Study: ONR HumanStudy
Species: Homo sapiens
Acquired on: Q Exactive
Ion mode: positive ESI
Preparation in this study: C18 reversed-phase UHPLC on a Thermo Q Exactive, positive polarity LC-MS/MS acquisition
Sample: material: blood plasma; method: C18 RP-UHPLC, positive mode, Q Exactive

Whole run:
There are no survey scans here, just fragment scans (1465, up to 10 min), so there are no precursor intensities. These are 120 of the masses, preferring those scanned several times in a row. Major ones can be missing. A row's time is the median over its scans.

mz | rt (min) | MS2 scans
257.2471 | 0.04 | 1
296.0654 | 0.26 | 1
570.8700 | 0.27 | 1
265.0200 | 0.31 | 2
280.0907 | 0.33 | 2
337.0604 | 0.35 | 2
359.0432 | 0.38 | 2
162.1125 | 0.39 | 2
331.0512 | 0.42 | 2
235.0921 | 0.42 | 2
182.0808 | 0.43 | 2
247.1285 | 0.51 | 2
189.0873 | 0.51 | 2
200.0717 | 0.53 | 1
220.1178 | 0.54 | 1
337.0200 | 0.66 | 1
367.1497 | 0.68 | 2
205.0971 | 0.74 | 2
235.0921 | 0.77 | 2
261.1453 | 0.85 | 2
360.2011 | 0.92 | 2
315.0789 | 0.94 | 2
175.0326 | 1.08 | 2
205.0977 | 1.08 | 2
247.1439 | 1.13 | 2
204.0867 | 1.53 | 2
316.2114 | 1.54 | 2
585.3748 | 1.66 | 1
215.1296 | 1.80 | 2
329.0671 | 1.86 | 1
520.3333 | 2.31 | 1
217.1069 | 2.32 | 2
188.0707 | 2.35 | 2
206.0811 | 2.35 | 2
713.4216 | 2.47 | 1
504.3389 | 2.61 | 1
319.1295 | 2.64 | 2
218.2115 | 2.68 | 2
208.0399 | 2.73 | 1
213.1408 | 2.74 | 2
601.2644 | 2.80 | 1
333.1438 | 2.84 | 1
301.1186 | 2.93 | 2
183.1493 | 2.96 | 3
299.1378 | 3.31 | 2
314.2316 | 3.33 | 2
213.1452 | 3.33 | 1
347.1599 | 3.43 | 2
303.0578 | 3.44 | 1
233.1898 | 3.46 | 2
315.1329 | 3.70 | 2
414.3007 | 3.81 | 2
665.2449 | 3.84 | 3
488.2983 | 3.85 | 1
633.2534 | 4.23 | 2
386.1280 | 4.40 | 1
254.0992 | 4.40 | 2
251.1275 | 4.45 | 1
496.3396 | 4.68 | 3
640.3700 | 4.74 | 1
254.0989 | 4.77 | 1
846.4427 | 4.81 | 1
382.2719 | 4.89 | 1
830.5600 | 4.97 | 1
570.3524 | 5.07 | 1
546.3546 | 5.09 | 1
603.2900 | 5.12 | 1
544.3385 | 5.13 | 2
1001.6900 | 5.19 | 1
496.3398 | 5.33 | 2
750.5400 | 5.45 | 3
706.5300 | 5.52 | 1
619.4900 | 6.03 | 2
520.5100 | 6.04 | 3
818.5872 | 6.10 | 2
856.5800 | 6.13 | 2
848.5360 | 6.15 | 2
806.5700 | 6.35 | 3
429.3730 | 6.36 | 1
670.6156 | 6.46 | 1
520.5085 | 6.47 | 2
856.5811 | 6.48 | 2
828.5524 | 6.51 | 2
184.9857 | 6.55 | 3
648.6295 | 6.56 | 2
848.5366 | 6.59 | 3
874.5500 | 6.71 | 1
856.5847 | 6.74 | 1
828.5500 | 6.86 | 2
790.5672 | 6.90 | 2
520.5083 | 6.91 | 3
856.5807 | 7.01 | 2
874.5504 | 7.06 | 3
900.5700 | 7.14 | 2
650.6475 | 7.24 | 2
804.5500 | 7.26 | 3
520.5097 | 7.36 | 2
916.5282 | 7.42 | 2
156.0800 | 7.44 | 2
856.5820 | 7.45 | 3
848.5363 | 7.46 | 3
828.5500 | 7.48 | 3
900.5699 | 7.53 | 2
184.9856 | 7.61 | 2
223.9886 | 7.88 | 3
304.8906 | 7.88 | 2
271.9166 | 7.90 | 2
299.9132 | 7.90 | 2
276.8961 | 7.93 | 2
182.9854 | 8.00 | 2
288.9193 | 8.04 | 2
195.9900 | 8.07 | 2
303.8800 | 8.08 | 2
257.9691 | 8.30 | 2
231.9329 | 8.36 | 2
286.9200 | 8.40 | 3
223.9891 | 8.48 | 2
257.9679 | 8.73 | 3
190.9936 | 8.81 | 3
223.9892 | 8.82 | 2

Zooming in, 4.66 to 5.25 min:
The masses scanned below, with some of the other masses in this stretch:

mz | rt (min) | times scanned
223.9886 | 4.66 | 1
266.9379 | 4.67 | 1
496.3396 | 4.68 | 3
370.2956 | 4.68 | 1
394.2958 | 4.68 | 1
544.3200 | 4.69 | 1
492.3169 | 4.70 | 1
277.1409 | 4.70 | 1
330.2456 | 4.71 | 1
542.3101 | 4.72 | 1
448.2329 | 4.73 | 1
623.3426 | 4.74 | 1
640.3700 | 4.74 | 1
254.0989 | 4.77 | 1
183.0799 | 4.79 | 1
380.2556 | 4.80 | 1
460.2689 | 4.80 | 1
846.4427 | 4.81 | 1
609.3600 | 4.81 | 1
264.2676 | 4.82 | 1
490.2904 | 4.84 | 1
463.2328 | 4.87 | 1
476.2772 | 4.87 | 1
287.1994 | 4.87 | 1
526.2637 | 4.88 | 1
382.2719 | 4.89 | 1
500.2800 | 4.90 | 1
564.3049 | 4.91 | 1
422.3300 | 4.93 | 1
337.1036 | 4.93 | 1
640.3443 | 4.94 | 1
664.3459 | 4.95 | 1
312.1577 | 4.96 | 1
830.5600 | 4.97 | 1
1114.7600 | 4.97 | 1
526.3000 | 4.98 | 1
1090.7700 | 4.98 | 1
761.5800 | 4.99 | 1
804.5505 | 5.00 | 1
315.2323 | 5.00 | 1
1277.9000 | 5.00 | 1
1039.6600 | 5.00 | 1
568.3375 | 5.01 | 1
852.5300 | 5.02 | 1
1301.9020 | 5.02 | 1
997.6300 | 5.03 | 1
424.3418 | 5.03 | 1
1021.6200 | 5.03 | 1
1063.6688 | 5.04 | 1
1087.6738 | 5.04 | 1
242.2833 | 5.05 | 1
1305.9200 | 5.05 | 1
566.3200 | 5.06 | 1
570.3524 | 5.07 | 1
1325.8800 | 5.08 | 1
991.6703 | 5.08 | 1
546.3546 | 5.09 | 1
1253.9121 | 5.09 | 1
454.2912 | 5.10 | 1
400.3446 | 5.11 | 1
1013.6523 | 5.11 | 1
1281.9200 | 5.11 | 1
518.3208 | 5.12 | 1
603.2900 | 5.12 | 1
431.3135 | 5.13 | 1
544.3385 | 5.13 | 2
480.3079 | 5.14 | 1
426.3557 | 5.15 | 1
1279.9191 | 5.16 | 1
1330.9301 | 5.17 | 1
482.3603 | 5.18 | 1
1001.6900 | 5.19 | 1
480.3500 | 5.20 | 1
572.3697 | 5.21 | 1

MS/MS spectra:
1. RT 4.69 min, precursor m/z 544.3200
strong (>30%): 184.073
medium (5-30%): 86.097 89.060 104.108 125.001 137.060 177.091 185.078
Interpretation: Fragments with one fitting formula: 89.060 C4H9O2+, 86.097 C5H12N+. Candidate ion formulas, none certain: C30H46N3O4S+, score 0.09. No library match.

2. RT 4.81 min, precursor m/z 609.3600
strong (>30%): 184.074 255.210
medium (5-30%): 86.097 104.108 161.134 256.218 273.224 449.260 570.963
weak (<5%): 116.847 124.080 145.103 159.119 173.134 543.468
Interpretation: Fragments with one fitting formula: 104.108 C5H14NO+, 86.097 C5H12N+. Possible markers: 104.108 (choline). No confident formula. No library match.

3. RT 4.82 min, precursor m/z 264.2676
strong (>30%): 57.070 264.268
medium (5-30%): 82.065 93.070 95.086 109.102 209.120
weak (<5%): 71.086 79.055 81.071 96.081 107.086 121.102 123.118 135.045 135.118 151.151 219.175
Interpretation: Composition C18H34N+; not identified further. This scan alone may not settle the call. Estimated probability 0.94.
Peak formulas, by exact mass:
m/z 57.070 C4H9+
m/z 71.086 C5H11+
m/z 79.055 C6H7+
m/z 81.071 C6H9+
m/z 82.065 C5H8N+
m/z 93.070 C7H9+
m/z 95.086 C7H11+
m/z 96.081 C6H10N+
m/z 107.086 C8H11+
m/z 109.102 C8H13+
m/z 121.102 C9H13+
m/z 123.118 C9H15+
m/z 264.268 C18H34N+ precursor

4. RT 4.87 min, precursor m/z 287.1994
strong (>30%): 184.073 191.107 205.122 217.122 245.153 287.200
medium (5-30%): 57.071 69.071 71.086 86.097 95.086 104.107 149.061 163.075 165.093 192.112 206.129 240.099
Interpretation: Losses from the precursor: C3H6 to 245.153. Fragments with one fitting formula: 95.086 C7H11+, 86.097 C5H12N+, 71.086 C5H11+, 69.071 C5H9+, 57.071 C4H9+. No confident formula. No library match.

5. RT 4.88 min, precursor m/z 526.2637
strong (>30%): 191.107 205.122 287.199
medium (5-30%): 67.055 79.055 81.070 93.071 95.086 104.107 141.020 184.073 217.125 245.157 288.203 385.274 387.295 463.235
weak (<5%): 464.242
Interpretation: Ion C26H40NO10+, likely [M+NH4]+ of C26H36O10; structure open. Estimated probability 0.88.
Peak formulas, by exact mass:
m/z 67.055 C5H7+
m/z 79.055 C6H7+
m/z 81.070 C6H9+
m/z 93.071 C7H9+
m/z 95.086 C7H11+
m/z 191.107 C12H15O2+
m/z 205.122 C13H17O2+
m/z 287.199 C19H27O2+
m/z 385.274 C25H37O3+
m/z 463.235 C25H35O8+

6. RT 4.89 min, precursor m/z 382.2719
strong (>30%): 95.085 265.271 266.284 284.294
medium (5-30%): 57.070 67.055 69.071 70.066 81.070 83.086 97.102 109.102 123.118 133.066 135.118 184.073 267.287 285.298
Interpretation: Likely the lipid SPBP 18:0;O2 (C18H40NO5P, [M+H]+). Estimated probability 0.89.
Peak formulas, by exact mass:
m/z 57.070 C4H9+
m/z 67.055 C5H7+
m/z 69.071 C5H9+
m/z 70.066 C4H8N+
m/z 81.070 C6H9+
m/z 83.086 C6H11+
m/z 95.085 C7H11+
m/z 97.102 C7H13+
m/z 184.073 C5H15NO4P+
m/z 284.294 C18H38NO+

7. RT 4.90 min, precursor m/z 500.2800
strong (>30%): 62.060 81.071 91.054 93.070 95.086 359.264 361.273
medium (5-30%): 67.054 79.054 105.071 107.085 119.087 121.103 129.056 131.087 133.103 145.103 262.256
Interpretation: Tentative composition C25H43NO7P+. Estimated probability 0.65.
Peak formulas, by exact mass:
m/z 62.060 C2H8NO+
m/z 67.054 C5H7+
m/z 79.054 C6H7+
m/z 81.071 C6H9+
m/z 91.054 C7H7+
m/z 93.070 C7H9+
m/z 95.086 C7H11+
m/z 107.085 C8H11+
m/z 129.056 C9H7N+•
m/z 361.273 C23H37O3+

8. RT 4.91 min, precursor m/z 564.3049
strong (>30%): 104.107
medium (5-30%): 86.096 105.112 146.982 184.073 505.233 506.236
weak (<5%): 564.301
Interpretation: Tentatively the lipid LPC 20:5 (C28H48NO7P, [M+Na]+). Estimated probability 0.50.
Peak formulas, by exact mass:
m/z 86.096 C5H12N+
m/z 104.107 C5H14NO+
m/z 146.982 C2H5NaO4P+
m/z 505.233 C25H39NaO7P+
m/z 564.301 C28H48NNaO7P+ precursor

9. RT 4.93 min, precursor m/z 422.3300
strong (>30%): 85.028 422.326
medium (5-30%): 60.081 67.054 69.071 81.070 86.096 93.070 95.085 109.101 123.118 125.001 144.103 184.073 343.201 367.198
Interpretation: Fragments with one fitting formula: 109.101 C8H13+, 95.085 C7H11+, 93.070 C7H9+, 86.096 C5H12N+, 85.028 C4H5O2+, 81.070 C6H9+, 69.071 C5H9+, 67.054 C5H7+, 60.081 C3H10N+. Possible markers: 85.028 (the acylcarnitine marker). Candidate ion formulas, none certain: C22H48NO4S+, score 0.17. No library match.

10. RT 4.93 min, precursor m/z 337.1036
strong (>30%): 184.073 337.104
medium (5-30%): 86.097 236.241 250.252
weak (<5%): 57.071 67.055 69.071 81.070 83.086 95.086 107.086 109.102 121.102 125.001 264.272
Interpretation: Fragments with one fitting formula: 95.086 C7H11+, 86.097 C5H12N+, 83.086 C6H11+, 81.070 C6H9+, 69.071 C5H9+, 67.055 C5H7+, 57.071 C4H9+. Candidate ion formulas, none certain: C15H17N2O7+, score 0.08. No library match.

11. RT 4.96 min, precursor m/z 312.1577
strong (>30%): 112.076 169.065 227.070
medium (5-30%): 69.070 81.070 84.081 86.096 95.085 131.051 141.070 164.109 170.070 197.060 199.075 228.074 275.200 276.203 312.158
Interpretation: [M+H]+ of C19H21NO3; best candidate, uncertain: Piperettine, O=C(C=CC=CC=Cc1ccc2c(c1)OCO2)N1CCCCC1. Estimated probability 0.70.
Possible structures for C19H21NO3 [M+H]+ (probability):
Piperettine, O=C(C=CC=CC=Cc1ccc2c(c1)OCO2)N1CCCCC1, p=0.70
not listed, p=0.30
Peak formulas, by exact mass:
m/z 69.070 C5H9+
m/z 81.070 C6H9+
m/z 84.081 C5H10N+
m/z 86.096 C5H12N+
m/z 95.085 C7H11+
m/z 112.076 C6H10NO+
m/z 141.070 C11H9+
m/z 169.065 C12H9O+
m/z 197.060 C13H9O2+
m/z 199.075 C13H11O2+
m/z 227.070 C14H11O3+
m/z 312.158 C19H22NO3+ precursor

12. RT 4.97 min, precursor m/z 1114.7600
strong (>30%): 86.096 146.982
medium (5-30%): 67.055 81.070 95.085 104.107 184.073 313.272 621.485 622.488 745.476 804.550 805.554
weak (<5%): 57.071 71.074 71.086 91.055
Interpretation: Fragments with one fitting formula: 104.107 C5H14NO+, 95.085 C7H11+, 86.096 C5H12N+, 81.070 C6H9+, 67.055 C5H7+. No confident formula. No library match.

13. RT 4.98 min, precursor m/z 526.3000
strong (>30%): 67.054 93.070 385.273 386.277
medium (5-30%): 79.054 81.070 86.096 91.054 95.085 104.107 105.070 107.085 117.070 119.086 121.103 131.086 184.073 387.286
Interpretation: Fragments with one fitting formula: 131.086 C10H11+, 119.086 C9H11+, 117.070 C9H9+, 107.085 C8H11+, 105.070 C8H9+, 104.107 C5H14NO+, 95.085 C7H11+, 93.070 C7H9+, 91.054 C7H7+, 86.096 C5H12N+, 81.070 C6H9+, 79.054 C6H7+, 67.054 C5H7+. Possible markers: 104.107 (choline), 91.054 (benzyl or tropylium). No confident formula. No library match.

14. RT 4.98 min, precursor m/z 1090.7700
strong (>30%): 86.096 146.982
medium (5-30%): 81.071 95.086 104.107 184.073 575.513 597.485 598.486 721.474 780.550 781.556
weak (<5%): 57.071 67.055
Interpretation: Fragments with one fitting formula: 104.107 C5H14NO+, 95.086 C7H11+, 86.096 C5H12N+, 81.071 C6H9+. No confident formula. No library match.

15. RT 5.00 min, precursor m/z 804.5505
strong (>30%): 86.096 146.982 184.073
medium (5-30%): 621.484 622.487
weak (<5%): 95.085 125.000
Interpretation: Tentative composition C44H80NNaO8P+. Estimated probability 0.88.
Peak formulas, by exact mass:
m/z 86.096 C5H12N+
m/z 95.085 C7H11+
m/z 146.982 C2H5NaO4P+

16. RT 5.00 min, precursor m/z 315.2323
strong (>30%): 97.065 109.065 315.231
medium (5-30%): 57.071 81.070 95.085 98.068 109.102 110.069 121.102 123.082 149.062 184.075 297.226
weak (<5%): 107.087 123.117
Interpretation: [M+H]+ of C21H30O2; best candidate, uncertain: progesterone, CC(=O)C1CCC2C3CCC4=CC(=O)CCC4(C)C3CCC12C. Estimated probability 0.54.
Possible structures for C21H30O2 [M+H]+ (probability):
progesterone, CC(=O)C1CCC2C3CCC4=CC(=O)CCC4(C)C3CCC12C, p=0.54
CC(=O)C1CCC2C1CCC1(C)C2CCC2=CC(=O)CCC21C, p=0.16
CC(=O)C1CCC2C3CCC4=CC(=O)CCC4C3(C)CCC12C, p=0.06
CC(=O)C1CCC2C3CCC4=CCC(=O)CC4(C)C3CCC12C, p=0.04
not listed, p=0.20
Peak formulas, by exact mass:
m/z 57.071 C4H9+
m/z 81.070 C6H9+
m/z 95.085 C7H11+
m/z 97.065 C6H9O+
m/z 109.065 C7H9O+
m/z 123.117 C9H15+
m/z 315.231 C21H31O2+ precursor

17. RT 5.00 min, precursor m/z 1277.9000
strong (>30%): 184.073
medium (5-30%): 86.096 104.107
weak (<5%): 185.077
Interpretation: Fragments with one fitting formula: 104.107 C5H14NO+, 86.096 C5H12N+. No confident formula. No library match.

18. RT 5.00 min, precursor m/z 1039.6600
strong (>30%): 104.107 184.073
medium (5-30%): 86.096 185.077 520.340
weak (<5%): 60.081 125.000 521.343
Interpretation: Fragments with one fitting formula: 104.107 C5H14NO+, 86.096 C5H12N+. Possible markers: 104.107 (choline). No confident formula. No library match.

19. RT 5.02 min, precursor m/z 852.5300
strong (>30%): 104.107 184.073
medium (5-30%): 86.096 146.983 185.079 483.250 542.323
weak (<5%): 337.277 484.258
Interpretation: Tentative composition C44H80NNaO11P+. This scan alone may not settle the call. Estimated probability 0.74.
Peak formulas, by exact mass:
m/z 86.096 C5H12N+
m/z 104.107 C5H14NO+

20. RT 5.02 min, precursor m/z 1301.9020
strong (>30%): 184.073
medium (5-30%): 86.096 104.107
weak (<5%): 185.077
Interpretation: Fragments with one fitting formula: 104.107 C5H14NO+, 86.096 C5H12N+. Possible markers: 104.107 (choline). No confident formula. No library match.

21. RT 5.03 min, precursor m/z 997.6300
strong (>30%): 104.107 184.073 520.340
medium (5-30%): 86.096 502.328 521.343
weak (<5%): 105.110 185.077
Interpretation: Fragments with one fitting formula: 104.107 C5H14NO+, 86.096 C5H12N+. Possible markers: 104.107 (choline). No confident formula. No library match.

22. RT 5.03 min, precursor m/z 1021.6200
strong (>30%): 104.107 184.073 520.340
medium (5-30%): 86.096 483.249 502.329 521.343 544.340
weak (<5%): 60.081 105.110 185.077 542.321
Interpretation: Fragments with one fitting formula: 104.107 C5H14NO+, 86.096 C5H12N+. Possible markers: 104.107 (choline). No confident formula. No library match.

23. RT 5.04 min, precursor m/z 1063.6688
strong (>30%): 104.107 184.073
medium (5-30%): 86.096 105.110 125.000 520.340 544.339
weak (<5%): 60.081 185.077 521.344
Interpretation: Fragments with one fitting formula: 104.107 C5H14NO+, 86.096 C5H12N+. Possible markers: 104.107 (choline). No confident formula. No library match.

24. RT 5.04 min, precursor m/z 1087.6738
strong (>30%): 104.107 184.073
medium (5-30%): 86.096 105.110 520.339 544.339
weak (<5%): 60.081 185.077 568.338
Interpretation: Tentative composition C56H101N2O14P2+. Estimated probability 0.59.
Peak formulas, by exact mass:
m/z 60.081 C3H10N+
m/z 86.096 C5H12N+
m/z 104.107 C5H14NO+
m/z 184.073 C5H15NO4P+

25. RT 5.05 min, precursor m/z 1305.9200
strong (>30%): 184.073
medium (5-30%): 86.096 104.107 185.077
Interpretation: Fragments with one fitting formula: 104.107 C5H14NO+, 86.096 C5H12N+. No confident formula. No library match.

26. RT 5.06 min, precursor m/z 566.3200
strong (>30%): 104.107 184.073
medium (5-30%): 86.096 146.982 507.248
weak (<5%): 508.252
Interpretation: Ion C28H50NNaO7P+, likely [M+Na]+ of C28H50NO7P; structure open. Estimated probability 0.97.
Peak formulas, by exact mass:
m/z 86.096 C5H12N+
m/z 104.107 C5H14NO+
m/z 146.982 C2H5NaO4P+
m/z 507.248 C25H41NaO7P+

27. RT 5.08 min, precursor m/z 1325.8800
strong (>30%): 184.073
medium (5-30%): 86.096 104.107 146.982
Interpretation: Fragments with one fitting formula: 104.107 C5H14NO+, 86.096 C5H12N+. Possible markers: 104.107 (choline). No confident formula. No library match.

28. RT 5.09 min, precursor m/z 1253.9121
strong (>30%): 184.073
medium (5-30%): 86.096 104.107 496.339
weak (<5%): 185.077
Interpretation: Fragments with one fitting formula: 104.107 C5H14NO+, 86.096 C5H12N+. Possible markers: 104.107 (choline). No confident formula. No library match.

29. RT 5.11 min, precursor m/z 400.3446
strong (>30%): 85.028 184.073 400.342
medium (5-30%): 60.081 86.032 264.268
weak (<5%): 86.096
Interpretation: Fragments with one fitting formula: 85.028 C4H5O2+, 60.081 C3H10N+. Possible markers: 85.028 (the acylcarnitine marker). No confident formula. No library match.

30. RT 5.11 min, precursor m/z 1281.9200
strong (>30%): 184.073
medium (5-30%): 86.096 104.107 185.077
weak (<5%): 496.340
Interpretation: Fragments with one fitting formula: 104.107 C5H14NO+, 86.096 C5H12N+. Possible markers: 104.107 (choline). No confident formula. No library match.

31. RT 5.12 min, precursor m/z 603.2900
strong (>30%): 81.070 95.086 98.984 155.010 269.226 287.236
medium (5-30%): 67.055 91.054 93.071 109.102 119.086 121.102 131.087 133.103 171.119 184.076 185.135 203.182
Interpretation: Tentative composition C29H48O11P+. Estimated probability 0.69.
Peak formulas, by exact mass:
m/z 67.055 C5H7+
m/z 81.070 C6H9+
m/z 91.054 C7H7+
m/z 93.071 C7H9+
m/z 95.086 C7H11+
m/z 98.984 H4O4P+
m/z 109.102 C8H13+
m/z 119.086 C9H11+
m/z 155.010 C3H8O5P+
m/z 269.226 C20H29+
m/z 287.236 C20H31O+

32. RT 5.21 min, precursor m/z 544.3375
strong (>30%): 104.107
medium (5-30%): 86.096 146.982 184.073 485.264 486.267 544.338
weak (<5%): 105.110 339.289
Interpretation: Elutes with scan 26, and the two masses fit one molecule, C28H50NO7P, as [M+Na]+ there and [M+H]+ here. Without that clue: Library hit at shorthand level: LPC 18:1 | C26H52NO7P | [M+Na]+.
Peak formulas, by exact mass:
m/z 86.096 C5H12N+
m/z 104.107 C5H14NO+
m/z 146.982 C2H5NaO4P+
m/z 339.289 C21H39O3+
m/z 485.264 C23H43NaO7P+
m/z 544.338 C26H52NNaO7P+ precursor

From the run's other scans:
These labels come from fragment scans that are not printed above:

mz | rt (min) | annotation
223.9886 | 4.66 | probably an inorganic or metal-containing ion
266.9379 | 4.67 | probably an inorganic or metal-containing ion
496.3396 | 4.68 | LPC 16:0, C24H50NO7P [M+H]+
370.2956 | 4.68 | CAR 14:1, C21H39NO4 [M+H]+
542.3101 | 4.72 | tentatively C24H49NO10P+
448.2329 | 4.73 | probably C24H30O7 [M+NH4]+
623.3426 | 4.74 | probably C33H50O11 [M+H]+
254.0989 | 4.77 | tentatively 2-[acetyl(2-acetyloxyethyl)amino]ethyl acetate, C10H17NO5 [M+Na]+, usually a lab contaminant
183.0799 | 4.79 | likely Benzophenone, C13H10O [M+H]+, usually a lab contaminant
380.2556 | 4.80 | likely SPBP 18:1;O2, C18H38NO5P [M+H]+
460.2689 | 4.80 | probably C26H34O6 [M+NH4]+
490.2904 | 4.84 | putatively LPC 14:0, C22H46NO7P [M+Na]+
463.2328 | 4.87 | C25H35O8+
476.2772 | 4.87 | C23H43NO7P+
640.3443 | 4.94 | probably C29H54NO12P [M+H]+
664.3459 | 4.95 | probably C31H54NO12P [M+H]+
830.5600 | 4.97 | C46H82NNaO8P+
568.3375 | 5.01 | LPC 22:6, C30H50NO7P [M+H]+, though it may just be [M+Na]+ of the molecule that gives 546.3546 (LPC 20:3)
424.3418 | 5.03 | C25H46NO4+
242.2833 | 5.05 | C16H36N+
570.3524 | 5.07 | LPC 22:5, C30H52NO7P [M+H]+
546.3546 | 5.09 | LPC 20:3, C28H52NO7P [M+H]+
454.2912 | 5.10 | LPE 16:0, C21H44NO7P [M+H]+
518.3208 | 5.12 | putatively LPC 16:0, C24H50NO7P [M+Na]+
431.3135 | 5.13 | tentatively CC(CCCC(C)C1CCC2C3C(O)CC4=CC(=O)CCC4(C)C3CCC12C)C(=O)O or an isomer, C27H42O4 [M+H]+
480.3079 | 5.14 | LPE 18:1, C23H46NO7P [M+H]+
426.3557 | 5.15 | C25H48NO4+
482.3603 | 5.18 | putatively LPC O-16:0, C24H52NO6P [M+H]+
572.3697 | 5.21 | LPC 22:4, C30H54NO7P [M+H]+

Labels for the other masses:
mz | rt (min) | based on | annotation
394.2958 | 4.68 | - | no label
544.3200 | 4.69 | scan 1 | no label
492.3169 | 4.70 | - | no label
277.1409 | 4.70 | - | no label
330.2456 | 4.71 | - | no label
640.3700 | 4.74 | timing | probably [M+NH4]+ of the molecule that gives 623.3426 (C33H50O11)
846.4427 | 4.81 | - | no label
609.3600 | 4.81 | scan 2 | no label
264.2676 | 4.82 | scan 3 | probably C18H34N+
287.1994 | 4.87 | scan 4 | no label
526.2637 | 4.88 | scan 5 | probably C26H36O10 [M+NH4]+
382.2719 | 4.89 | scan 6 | likely SPBP 18:0;O2, C18H40NO5P [M+H]+
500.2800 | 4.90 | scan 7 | tentatively C25H43NO7P+
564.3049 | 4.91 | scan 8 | tentatively LPC 20:5, C28H48NO7P [M+Na]+
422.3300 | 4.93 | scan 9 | no label
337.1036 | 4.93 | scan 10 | no label
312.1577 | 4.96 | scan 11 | tentatively Piperettine, C19H21NO3 [M+H]+
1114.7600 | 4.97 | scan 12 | no label
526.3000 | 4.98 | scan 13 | no label
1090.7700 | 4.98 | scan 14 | no label
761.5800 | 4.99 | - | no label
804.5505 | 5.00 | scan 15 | tentatively C44H80NNaO8P+
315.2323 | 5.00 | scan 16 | tentatively progesterone, C21H30O2 [M+H]+
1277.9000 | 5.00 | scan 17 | no label
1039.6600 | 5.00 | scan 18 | no label
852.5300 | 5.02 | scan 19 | tentatively C44H80NNaO11P+
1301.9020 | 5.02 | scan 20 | no label
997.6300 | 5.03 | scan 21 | no label
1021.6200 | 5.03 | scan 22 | no label
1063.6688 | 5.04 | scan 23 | no label
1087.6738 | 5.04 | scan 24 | tentatively C56H101N2O14P2+
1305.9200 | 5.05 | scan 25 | no label
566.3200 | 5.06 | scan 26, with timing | probably C28H50NO7P [M+Na]+, though it may just be [M+2Na-H]+ of the molecule that gives 544.3385 (putatively LPC 18:1)
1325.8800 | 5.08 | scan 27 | no label
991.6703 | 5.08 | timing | probably [2M+H]+ of the molecule that gives 518.3208 (putatively LPC 16:0)
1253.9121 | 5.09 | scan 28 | no label
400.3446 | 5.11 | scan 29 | no label
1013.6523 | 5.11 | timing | probably [2M+Na]+ of the molecule that gives 518.3208 (putatively LPC 16:0)
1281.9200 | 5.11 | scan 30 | no label
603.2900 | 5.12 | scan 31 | tentatively C29H48O11P+
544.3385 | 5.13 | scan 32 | putatively LPC 18:1, C26H52NO7P [M+Na]+
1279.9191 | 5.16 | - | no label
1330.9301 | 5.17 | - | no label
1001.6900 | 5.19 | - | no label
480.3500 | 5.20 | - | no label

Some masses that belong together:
- At 4.74 min, 2 masses probably come from one molecule, C33H50O11: 623.3426 [M+H]+ and 640.3700 [M+NH4]+.
- At 5.12 min, 3 masses probably come from one molecule, putatively LPC 16:0 (C24H50NO7P): 518.3208 [M+Na]+, 991.6703 [2M+H]+ and 1013.6523 [2M+Na]+.